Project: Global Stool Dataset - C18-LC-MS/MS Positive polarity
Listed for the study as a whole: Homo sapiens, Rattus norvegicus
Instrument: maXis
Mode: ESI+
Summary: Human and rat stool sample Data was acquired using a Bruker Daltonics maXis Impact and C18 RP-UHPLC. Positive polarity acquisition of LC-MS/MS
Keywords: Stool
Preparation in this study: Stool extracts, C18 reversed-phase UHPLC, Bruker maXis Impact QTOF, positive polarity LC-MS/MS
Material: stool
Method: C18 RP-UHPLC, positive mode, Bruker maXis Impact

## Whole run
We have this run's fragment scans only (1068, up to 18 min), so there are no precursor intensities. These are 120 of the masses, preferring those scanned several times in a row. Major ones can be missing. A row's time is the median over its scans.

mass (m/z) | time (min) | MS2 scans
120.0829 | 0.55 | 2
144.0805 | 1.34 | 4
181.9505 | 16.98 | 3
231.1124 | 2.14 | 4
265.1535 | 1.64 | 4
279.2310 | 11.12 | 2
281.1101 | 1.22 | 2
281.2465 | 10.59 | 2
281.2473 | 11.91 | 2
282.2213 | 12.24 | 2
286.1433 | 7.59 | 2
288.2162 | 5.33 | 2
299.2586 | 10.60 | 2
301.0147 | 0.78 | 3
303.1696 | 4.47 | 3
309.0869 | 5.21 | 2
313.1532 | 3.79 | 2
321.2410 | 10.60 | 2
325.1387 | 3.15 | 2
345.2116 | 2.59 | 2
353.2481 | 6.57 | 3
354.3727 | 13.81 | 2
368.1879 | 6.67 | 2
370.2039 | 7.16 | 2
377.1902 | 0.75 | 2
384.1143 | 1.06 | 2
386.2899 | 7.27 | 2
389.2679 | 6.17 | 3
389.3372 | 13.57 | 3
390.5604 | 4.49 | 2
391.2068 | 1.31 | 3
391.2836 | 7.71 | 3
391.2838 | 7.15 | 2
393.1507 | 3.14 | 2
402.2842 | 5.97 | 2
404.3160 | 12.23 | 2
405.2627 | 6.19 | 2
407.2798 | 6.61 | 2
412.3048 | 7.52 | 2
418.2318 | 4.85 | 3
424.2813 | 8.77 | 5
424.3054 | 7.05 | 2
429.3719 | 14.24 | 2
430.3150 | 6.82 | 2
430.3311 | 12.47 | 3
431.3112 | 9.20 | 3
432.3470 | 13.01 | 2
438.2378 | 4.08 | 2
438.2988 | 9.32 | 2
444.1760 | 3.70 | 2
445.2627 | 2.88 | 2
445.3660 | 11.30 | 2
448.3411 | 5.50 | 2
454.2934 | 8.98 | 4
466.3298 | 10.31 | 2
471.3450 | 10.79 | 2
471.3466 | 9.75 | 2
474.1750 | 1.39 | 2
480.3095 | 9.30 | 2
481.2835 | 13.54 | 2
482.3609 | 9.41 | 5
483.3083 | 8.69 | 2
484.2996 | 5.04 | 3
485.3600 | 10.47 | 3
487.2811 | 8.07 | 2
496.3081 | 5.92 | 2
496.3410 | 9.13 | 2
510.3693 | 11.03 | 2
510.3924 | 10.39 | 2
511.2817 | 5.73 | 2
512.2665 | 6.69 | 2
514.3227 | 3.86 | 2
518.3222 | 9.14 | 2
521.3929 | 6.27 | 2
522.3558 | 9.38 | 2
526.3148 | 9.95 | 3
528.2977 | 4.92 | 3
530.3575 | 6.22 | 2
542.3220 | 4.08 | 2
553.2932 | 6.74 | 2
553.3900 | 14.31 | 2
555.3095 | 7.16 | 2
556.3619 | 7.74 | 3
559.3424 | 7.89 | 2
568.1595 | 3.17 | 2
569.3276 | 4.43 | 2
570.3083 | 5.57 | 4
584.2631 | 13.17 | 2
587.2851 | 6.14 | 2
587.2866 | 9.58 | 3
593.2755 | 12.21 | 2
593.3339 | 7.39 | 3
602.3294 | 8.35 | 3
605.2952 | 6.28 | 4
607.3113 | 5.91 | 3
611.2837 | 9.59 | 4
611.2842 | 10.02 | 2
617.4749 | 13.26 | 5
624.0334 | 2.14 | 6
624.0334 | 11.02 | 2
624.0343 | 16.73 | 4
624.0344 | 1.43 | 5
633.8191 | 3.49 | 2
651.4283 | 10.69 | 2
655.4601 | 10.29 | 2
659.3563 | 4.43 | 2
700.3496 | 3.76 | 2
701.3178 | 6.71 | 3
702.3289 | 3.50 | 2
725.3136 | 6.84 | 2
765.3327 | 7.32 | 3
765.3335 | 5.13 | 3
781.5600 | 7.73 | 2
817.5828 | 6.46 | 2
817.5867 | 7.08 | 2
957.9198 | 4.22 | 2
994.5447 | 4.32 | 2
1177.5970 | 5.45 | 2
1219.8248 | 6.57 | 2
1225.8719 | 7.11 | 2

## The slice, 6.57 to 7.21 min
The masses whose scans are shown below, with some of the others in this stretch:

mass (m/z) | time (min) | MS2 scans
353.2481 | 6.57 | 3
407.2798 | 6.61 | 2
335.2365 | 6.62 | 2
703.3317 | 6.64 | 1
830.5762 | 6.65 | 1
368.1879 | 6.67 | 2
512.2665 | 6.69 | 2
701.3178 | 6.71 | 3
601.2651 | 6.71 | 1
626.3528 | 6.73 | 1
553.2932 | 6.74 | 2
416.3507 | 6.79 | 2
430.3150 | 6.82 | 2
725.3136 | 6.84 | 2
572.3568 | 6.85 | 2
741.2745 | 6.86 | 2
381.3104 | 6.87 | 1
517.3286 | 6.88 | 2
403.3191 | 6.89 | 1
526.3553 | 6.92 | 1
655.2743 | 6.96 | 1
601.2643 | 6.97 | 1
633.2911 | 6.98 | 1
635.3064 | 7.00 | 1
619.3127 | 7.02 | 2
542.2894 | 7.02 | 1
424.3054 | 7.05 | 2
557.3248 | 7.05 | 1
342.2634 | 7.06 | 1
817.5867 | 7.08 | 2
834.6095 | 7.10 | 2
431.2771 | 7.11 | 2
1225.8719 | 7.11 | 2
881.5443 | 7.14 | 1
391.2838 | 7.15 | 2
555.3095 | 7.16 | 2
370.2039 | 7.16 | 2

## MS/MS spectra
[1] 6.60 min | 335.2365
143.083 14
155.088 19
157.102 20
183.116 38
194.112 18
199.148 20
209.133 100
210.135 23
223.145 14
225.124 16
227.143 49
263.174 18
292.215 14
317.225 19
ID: Tentative composition C24H31O+. Possibly formed in the source.
Fragment ions: 157.102 C12H13+ | 183.116 C14H15+ | 199.148 C15H19+ | 209.133 C16H17+ | 227.143 C16H19O+ | 317.225 C24H29+

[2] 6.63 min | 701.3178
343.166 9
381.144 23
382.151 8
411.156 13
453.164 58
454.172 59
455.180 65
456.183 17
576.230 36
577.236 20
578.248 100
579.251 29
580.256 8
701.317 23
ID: C38H45N4O9+; most likely C38H44N4O9 as [M+H]+. No structure assigned.
Fragment ions: 343.166 C19H23N2O4+ | 381.144 C21H21N2O5+ | 382.151 C18H24NO8+ | 453.164 C24H25N2O7+ | 455.180 C24H27N2O7+ | 576.230 C31H34N3O8+ | 577.236 C31H35N3O8+• | 578.248 C31H36N3O8+ | 701.317 C38H45N4O9+ (precursor)
Ranked candidates for C38H44N4O9 [M+H]+: C=CC1=C(C)C(Cc2[nH]c(C3c4[nH]c(Cc5[nH]c(C=O)c(C)c5CCOC(=O)CC)c(C)c4C(=O)C3C(=O)OC)c(CCC(=O)O)c2C)NC1=O (in silico) 0.13 | none of these 0.87

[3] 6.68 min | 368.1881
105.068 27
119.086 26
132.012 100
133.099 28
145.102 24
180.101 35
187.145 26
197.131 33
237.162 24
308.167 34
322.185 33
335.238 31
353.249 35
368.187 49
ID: Tentative composition C19H30NO4S+.
Fragment ions: 119.086 C9H11+ | 132.012 C4H6NO2S+ | 145.102 C11H13+ | 180.101 C10H14NO2+ | 197.131 C15H17+ | 237.162 C18H21+ | 308.167 C17H26NO2S+ | 322.185 C18H28NO2S+ | 368.187 C19H30NO4S+ (precursor)

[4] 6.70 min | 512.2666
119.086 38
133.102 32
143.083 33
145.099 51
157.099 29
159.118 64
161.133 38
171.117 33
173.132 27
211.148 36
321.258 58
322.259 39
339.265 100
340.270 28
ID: Tentative composition C26H42NO7S+. Likely class: Steroids and steroid derivatives.
Fragment ions: 119.086 C9H11+ | 133.102 C10H13+ | 159.118 C12H15+ | 161.133 C12H17+ | 171.117 C13H15+ | 173.132 C13H17+ | 211.148 C16H19+ | 322.259 C16H36NO5+
Ranked candidates for C26H41NO7S [M+H]+: CC(CCC(=O)NCC(=O)O)C1CCC2C3CC=C4CC(OS(=O)(=O)O)CCC4(C)C3CCC12C 0.12 | none of these 0.88

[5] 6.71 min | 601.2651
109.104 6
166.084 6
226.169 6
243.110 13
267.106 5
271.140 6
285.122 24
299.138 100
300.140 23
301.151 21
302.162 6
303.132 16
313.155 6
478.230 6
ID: Tentative composition C33H37N4O7+. Likely class: Tetrapyrroles and derivatives.
Fragment ions: 271.140 C11H19N4O4+ | 285.122 C16H17N2O3+ | 299.138 C17H19N2O3+ | 301.151 C12H21N4O5+ | 303.132 C16H19N2O4+ | 313.155 C18H21N2O3+ | 478.230 C27H32N3O5+
Ranked candidates for C33H36N4O7 [M+H]+: C=CC1=C(C)C(=Cc2[nH]c(Cc3[nH]c(C=C4NC(=O)C(C)=C4C=C)c(C)c3CCC(=O)O)c(CCC(=O)O)c2C)N(O)C1=O 0.07 | C=CC1=C(C)C(=Cc2[nH]c(Cc3[nH]c(C=C4NC(=O)C(C)=C4C=C)c(C)c3CCC(=O)O)c(CCC(=O)O)c2C)[NH+]([O-])C1=O 0.05 | none of these 0.88

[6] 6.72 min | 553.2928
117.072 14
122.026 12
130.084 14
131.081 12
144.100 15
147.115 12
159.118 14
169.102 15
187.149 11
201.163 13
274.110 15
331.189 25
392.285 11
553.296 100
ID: Tentative composition C28H45N2O7S+. This ion alone may not settle the call.
Fragment ions: 117.072 C6H13S+ | 122.026 C3H8NO2S+ | 131.081 C5H11N2O2+ | 159.118 C12H15+ | 169.102 C13H13+ | 187.149 C14H19+ | 201.163 C15H21+ | 274.110 C12H20NO4S+ | 331.189 C20H27O4+ | 553.296 C28H45N2O7S+ (precursor)

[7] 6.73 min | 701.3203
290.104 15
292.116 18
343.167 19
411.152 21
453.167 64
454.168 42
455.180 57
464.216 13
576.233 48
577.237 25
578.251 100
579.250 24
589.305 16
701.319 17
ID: C38H45N4O9+; most likely C38H44N4O9 as [M+H]+. No structure assigned. Likely class: Tetrapyrroles and derivatives.
Fragment ions: 290.104 C18H14N2O2+• | 292.116 C15H18NO5+ | 454.168 C19H26N4O9+• | 455.180 C24H27N2O7+ | 464.216 C26H30N3O5+ | 577.237 C31H35N3O8+• | 579.250 C35H35N2O6+ | 589.305 C35H43NO7+• | 701.319 C38H45N4O9+ (precursor)
Ranked candidates for C38H44N4O9 [M+H]+: C=CC1=C(C)C(Cc2[nH]c(C3c4[nH]c(Cc5[nH]c(C=O)c(C)c5CCOC(=O)CC)c(C)c4C(=O)C3C(=O)OC)c(CCC(=O)O)c2C)NC1=O (in silico) 0.13 | none of these 0.87

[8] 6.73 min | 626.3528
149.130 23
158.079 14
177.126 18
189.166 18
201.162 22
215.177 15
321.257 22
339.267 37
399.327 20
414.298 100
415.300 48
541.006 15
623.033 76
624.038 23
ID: Tentative composition C32H52NO11+. Likely class: Steroids and steroid derivatives.
Fragment ions: 201.162 C15H21+ | 321.257 C24H33+ | 339.267 C24H35O+ | 399.327 C27H43O2+ | 414.298 C26H40NO3+

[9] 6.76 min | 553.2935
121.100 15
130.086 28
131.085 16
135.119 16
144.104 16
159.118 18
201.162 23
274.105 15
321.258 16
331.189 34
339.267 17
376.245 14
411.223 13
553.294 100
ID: Tentative composition C28H45N2O7S+. This ion alone may not settle the call.
Fragment ions: 121.100 C9H13+ | 130.086 C6H12NO2+ | 131.085 C10H11+ | 274.105 C15H16NO4+ | 331.189 C20H27O4+ | 339.267 C24H35O+ | 553.294 C28H45N2O7S+ (precursor)

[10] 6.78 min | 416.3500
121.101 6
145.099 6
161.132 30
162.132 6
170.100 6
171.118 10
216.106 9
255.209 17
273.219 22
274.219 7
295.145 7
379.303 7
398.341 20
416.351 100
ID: Tentatively Tomatidine, CC1CCC2(NC1)OC1CC3C4CCC5CC(O)CCC5(C)C4CCC3(C)C1C2C (C27H45NO2, [M+H]+).

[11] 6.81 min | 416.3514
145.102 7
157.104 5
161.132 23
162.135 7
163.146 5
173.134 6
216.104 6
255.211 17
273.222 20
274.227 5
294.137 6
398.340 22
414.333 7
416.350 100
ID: Tentatively Tomatidine, CC1CCC2(NC1)OC1CC3C4CCC5CC(O)CCC5(C)C4CCC3(C)C1C2C (C27H45NO2, [M+H]+).

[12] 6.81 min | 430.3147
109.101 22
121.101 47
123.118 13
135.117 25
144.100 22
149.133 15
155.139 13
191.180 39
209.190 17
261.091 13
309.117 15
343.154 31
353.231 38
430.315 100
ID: Tentative composition C23H44NO6+.

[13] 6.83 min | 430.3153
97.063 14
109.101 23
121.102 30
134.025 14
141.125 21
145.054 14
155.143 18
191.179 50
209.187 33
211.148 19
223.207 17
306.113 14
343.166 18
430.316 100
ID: Ion formula C23H44NO6+; adduct and structure open. This scan alone may not settle the call.

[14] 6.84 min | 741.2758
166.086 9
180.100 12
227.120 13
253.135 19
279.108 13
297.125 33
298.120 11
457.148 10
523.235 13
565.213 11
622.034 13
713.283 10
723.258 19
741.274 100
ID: Losses from the precursor: CO to 713.283. Formula: undetermined. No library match.

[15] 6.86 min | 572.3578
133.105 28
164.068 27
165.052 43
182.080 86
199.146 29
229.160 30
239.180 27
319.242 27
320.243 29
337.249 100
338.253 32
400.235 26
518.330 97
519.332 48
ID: Ion formula C33H50NO7+; adduct and structure open.

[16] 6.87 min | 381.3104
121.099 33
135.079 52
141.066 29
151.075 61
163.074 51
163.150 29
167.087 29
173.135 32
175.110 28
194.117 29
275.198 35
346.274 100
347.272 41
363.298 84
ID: Tentative composition C22H41N2O3+. This scan alone may not settle the call.

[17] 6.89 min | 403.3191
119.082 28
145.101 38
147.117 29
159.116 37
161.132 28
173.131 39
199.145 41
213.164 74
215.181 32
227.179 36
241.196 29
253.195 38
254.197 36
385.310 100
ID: C26H43O3+; most likely C26H46O5 as [M+H-2H2O]+. No structure assigned. Likely class: Steroids and steroid derivatives.
Fragment ions: 145.101 C11H13+ | 147.117 C11H15+ | 159.116 C12H15+ | 161.132 C12H17+ | 173.131 C13H17+ | 213.164 C16H21+ | 227.179 C17H23+ | 385.310 C26H41O2+
Ranked candidates for C26H46O5 [M+H-2H2O]+: CC(CCC(O)CCO)C1CCC2C3C(O)CC4CC(O)CCC4(C)C3CC(O)C12C 0.12 | CC(CCCOCCO)C1CCC2C3C(O)CC4CC(O)CCC4(C)C3CC(O)C12C (in silico) 0.06 | CC(O)C(O)CCC(C)C1CCC2C3C(O)CC4CC(O)CCC4(C)C3CC(O)C12C 0.04 | CC(CC(O)CCCO)C1CCC2C3C(O)CC4CC(O)CCC4(C)C3CC(O)C12C 0.04 | none of these 0.74

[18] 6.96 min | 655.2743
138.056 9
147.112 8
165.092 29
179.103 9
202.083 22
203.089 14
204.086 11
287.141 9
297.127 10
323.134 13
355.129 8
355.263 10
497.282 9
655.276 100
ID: Small ions: 165.092 C10H13O2+, 147.112 C6H15N2O2+. Formula: undetermined. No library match.

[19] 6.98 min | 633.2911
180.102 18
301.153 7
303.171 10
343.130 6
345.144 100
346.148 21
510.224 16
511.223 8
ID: Tentative composition C34H41N4O8+. This scan alone may not settle the call.
Fragment ions: 180.102 C10H14NO2+ | 301.153 C17H21N2O3+ | 345.144 C18H21N2O5+ | 511.223 C31H31N2O5+

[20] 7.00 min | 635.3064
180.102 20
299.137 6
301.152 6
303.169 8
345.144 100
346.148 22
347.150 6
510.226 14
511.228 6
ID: C34H43N4O8+; most likely C34H42N4O8 as [M+H]+. No structure assigned. Likely class: Tetrapyrroles and derivatives.
Fragment ions: 180.102 C10H14NO2+ | 299.137 C17H19N2O3+ | 301.152 C17H21N2O3+ | 303.169 C17H23N2O3+ | 345.144 C18H21N2O5+

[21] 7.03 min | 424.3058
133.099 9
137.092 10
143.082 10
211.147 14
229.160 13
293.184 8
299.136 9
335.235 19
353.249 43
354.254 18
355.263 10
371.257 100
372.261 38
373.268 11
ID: [M+NH4]+ of C24H38O5; probably 3-Dehydrocholic acid, CC(CCC(=O)O)C1CCC2C3C(O)CC4CC(=O)CCC4(C)C3CC(O)C12C or a near isomer. Likely class: Steroids and steroid derivatives.
Fragment ions: 211.147 C16H19+ | 335.235 C24H31O+ | 353.249 C24H33O2+ | 371.257 C24H35O3+
Ranked candidates for C24H38O5 [M+NH4]+: 3-Dehydrocholic acid, CC(CCC(=O)O)C1CCC2C3C(O)CC4CC(=O)CCC4(C)C3CC(O)C12C 0.36 | none of these 0.64

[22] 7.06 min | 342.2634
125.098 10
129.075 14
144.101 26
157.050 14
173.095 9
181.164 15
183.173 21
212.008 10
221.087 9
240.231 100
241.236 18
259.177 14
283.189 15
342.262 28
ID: Tentative composition C19H36NO4+.
Fragment ions: 144.101 C7H14NO2+ | 157.050 C7H9O4+ | 173.095 C12H13O+ | 183.173 C12H23O+ | 240.231 C15H30NO+ | 283.189 C16H27O4+ | 342.262 C19H36NO4+ (precursor)

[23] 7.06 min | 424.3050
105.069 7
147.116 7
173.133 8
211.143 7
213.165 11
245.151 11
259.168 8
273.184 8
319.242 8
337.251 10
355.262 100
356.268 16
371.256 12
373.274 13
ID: Tentative composition C24H42NO5+.

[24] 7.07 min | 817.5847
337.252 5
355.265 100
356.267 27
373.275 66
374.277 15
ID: Ion formula C48H81O10+; adduct and structure open.

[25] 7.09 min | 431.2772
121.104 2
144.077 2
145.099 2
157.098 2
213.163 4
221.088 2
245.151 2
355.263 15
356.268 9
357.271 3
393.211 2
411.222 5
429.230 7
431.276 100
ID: Tentative composition C24H40NaO5+.
Fragment ions: 213.163 C16H21+ | 245.151 C14H22NaO2+ | 355.263 C24H35O2+ | 431.276 C24H40NaO5+ (precursor)

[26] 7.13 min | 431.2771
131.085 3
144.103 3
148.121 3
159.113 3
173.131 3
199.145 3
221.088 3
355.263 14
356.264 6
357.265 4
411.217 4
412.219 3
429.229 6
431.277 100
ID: Tentative composition C24H40NaO5+.

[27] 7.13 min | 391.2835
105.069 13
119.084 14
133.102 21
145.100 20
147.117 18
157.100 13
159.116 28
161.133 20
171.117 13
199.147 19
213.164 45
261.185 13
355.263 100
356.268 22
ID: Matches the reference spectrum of cholic acid. Formula C24H40O5, ion [M+H-H2O]+, structure CC(CCC(=O)O)C1CCC2C3C(O)CC4CC(O)CCC4(C)C3CC(O)C12C. The isomer CC(CCC(=O)O)C1CCC2(O)C3C(O)CC4CC(O)CCC4(C)C3CCC12C fits about as well.
Fragment ions: 105.069 C8H9+ | 119.084 C9H11+ | 133.102 C10H13+ | 145.100 C11H13+ | 147.117 C11H15+ | 157.100 C12H13+ | 159.116 C12H15+ | 161.133 C12H17+ | 171.117 C13H15+ | 199.147 C15H19+ | 213.164 C16H21+ | 261.185 C17H25O2+ | 355.263 C24H35O2+

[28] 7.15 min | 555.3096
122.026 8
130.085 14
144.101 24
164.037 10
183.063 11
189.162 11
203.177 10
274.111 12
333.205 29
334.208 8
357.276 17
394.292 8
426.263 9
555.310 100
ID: Formula: undetermined. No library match.

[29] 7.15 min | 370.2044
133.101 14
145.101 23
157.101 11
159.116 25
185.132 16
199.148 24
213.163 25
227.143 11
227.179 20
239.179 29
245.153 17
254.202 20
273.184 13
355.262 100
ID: Tentative composition C19H32NO4S+. This scan alone may not settle the call.
Fragment ions: 133.101 C10H13+ | 145.101 C11H13+ | 157.101 C12H13+ | 159.116 C12H15+ | 185.132 C14H17+ | 199.148 C15H19+ | 213.163 C16H21+ | 227.143 C16H19O+ | 227.179 C17H23+ | 239.179 C18H23+ | 245.153 C16H21O2+ | 273.184 C18H25O2+

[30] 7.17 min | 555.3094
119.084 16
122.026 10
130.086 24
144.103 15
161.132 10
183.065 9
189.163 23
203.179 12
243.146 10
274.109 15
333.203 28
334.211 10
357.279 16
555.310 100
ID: Small ions: 161.132 C12H17+, 144.103 C7H14NO2+. Formula: undetermined. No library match.

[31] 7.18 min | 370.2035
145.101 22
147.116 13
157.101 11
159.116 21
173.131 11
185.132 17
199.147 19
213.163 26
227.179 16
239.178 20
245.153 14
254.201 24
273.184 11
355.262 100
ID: Tentative composition C19H32NO4S+. This scan alone may not settle the call.
Fragment ions: 145.101 C11H13+ | 147.116 C11H15+ | 157.101 C12H13+ | 159.116 C12H15+ | 173.131 C13H17+ | 185.132 C14H17+ | 199.147 C15H19+ | 213.163 C16H21+ | 227.179 C17H23+ | 239.178 C18H23+ | 245.153 C16H21O2+ | 273.184 C18H25O2+

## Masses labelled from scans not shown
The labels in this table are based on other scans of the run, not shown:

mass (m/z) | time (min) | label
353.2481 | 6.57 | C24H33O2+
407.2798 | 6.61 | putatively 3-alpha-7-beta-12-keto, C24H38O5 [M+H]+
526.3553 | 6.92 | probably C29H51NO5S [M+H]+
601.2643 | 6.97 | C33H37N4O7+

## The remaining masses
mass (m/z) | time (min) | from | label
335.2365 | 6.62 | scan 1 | tentatively C24H31O+
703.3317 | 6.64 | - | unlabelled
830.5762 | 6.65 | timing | probably [2M+NH4]+ of the molecule that gives 407.2798 (putatively 3-alpha-7-beta-12-keto)
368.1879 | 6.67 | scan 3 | tentatively C19H30NO4S+
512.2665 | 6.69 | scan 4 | tentatively C26H42NO7S+
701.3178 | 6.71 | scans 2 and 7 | probably C38H44N4O9 [M+H]+
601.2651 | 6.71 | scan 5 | tentatively C33H37N4O7+
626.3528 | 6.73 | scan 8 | tentatively C32H52NO11+
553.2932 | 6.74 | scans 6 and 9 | tentatively C28H45N2O7S+
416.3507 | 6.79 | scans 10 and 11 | tentatively Tomatidine, C27H45NO2 [M+H]+
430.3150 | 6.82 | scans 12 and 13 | tentatively C23H44NO6+
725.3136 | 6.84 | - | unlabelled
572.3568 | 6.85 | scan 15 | probably C33H50NO7+
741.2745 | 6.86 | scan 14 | unlabelled
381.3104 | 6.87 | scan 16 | tentatively C22H41N2O3+
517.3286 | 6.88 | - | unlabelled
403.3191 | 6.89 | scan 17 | probably C26H46O5 [M+H-2H2O]+
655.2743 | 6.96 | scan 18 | unlabelled
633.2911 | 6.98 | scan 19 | tentatively C34H41N4O8+
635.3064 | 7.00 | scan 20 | probably C34H42N4O8 [M+H]+
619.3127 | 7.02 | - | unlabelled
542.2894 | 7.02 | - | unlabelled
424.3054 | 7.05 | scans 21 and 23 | likely 3-Dehydrocholic acid or an isomer, C24H38O5 [M+NH4]+
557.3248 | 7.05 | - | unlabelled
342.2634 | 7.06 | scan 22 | tentatively C19H36NO4+
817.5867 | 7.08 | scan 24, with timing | probably [2M+H]+ of the molecule that gives 391.2838 (putatively cholic acid or an isomer)
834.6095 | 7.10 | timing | probably [2M+NH4]+ of the molecule that gives 391.2838 (putatively cholic acid or an isomer)
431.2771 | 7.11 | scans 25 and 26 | tentatively C24H40NaO5+
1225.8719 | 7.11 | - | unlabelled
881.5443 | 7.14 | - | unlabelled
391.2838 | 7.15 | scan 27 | putatively cholic acid or an isomer, C24H40O5 [M+H-H2O]+
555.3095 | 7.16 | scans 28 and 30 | unlabelled
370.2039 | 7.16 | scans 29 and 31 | tentatively C19H32NO4S+

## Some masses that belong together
- At 6.61 min, 2 masses probably come from one molecule, putatively 3-alpha-7-beta-12-keto (C24H38O5): 407.2798 [M+H]+ and 830.5762 [2M+NH4]+.
- At 7.15 min, 3 masses probably come from one molecule, putatively cholic acid or an isomer (C24H40O5): 391.2838 [M+H-H2O]+, 817.5867 [2M+H]+ and 834.6095 [2M+NH4]+.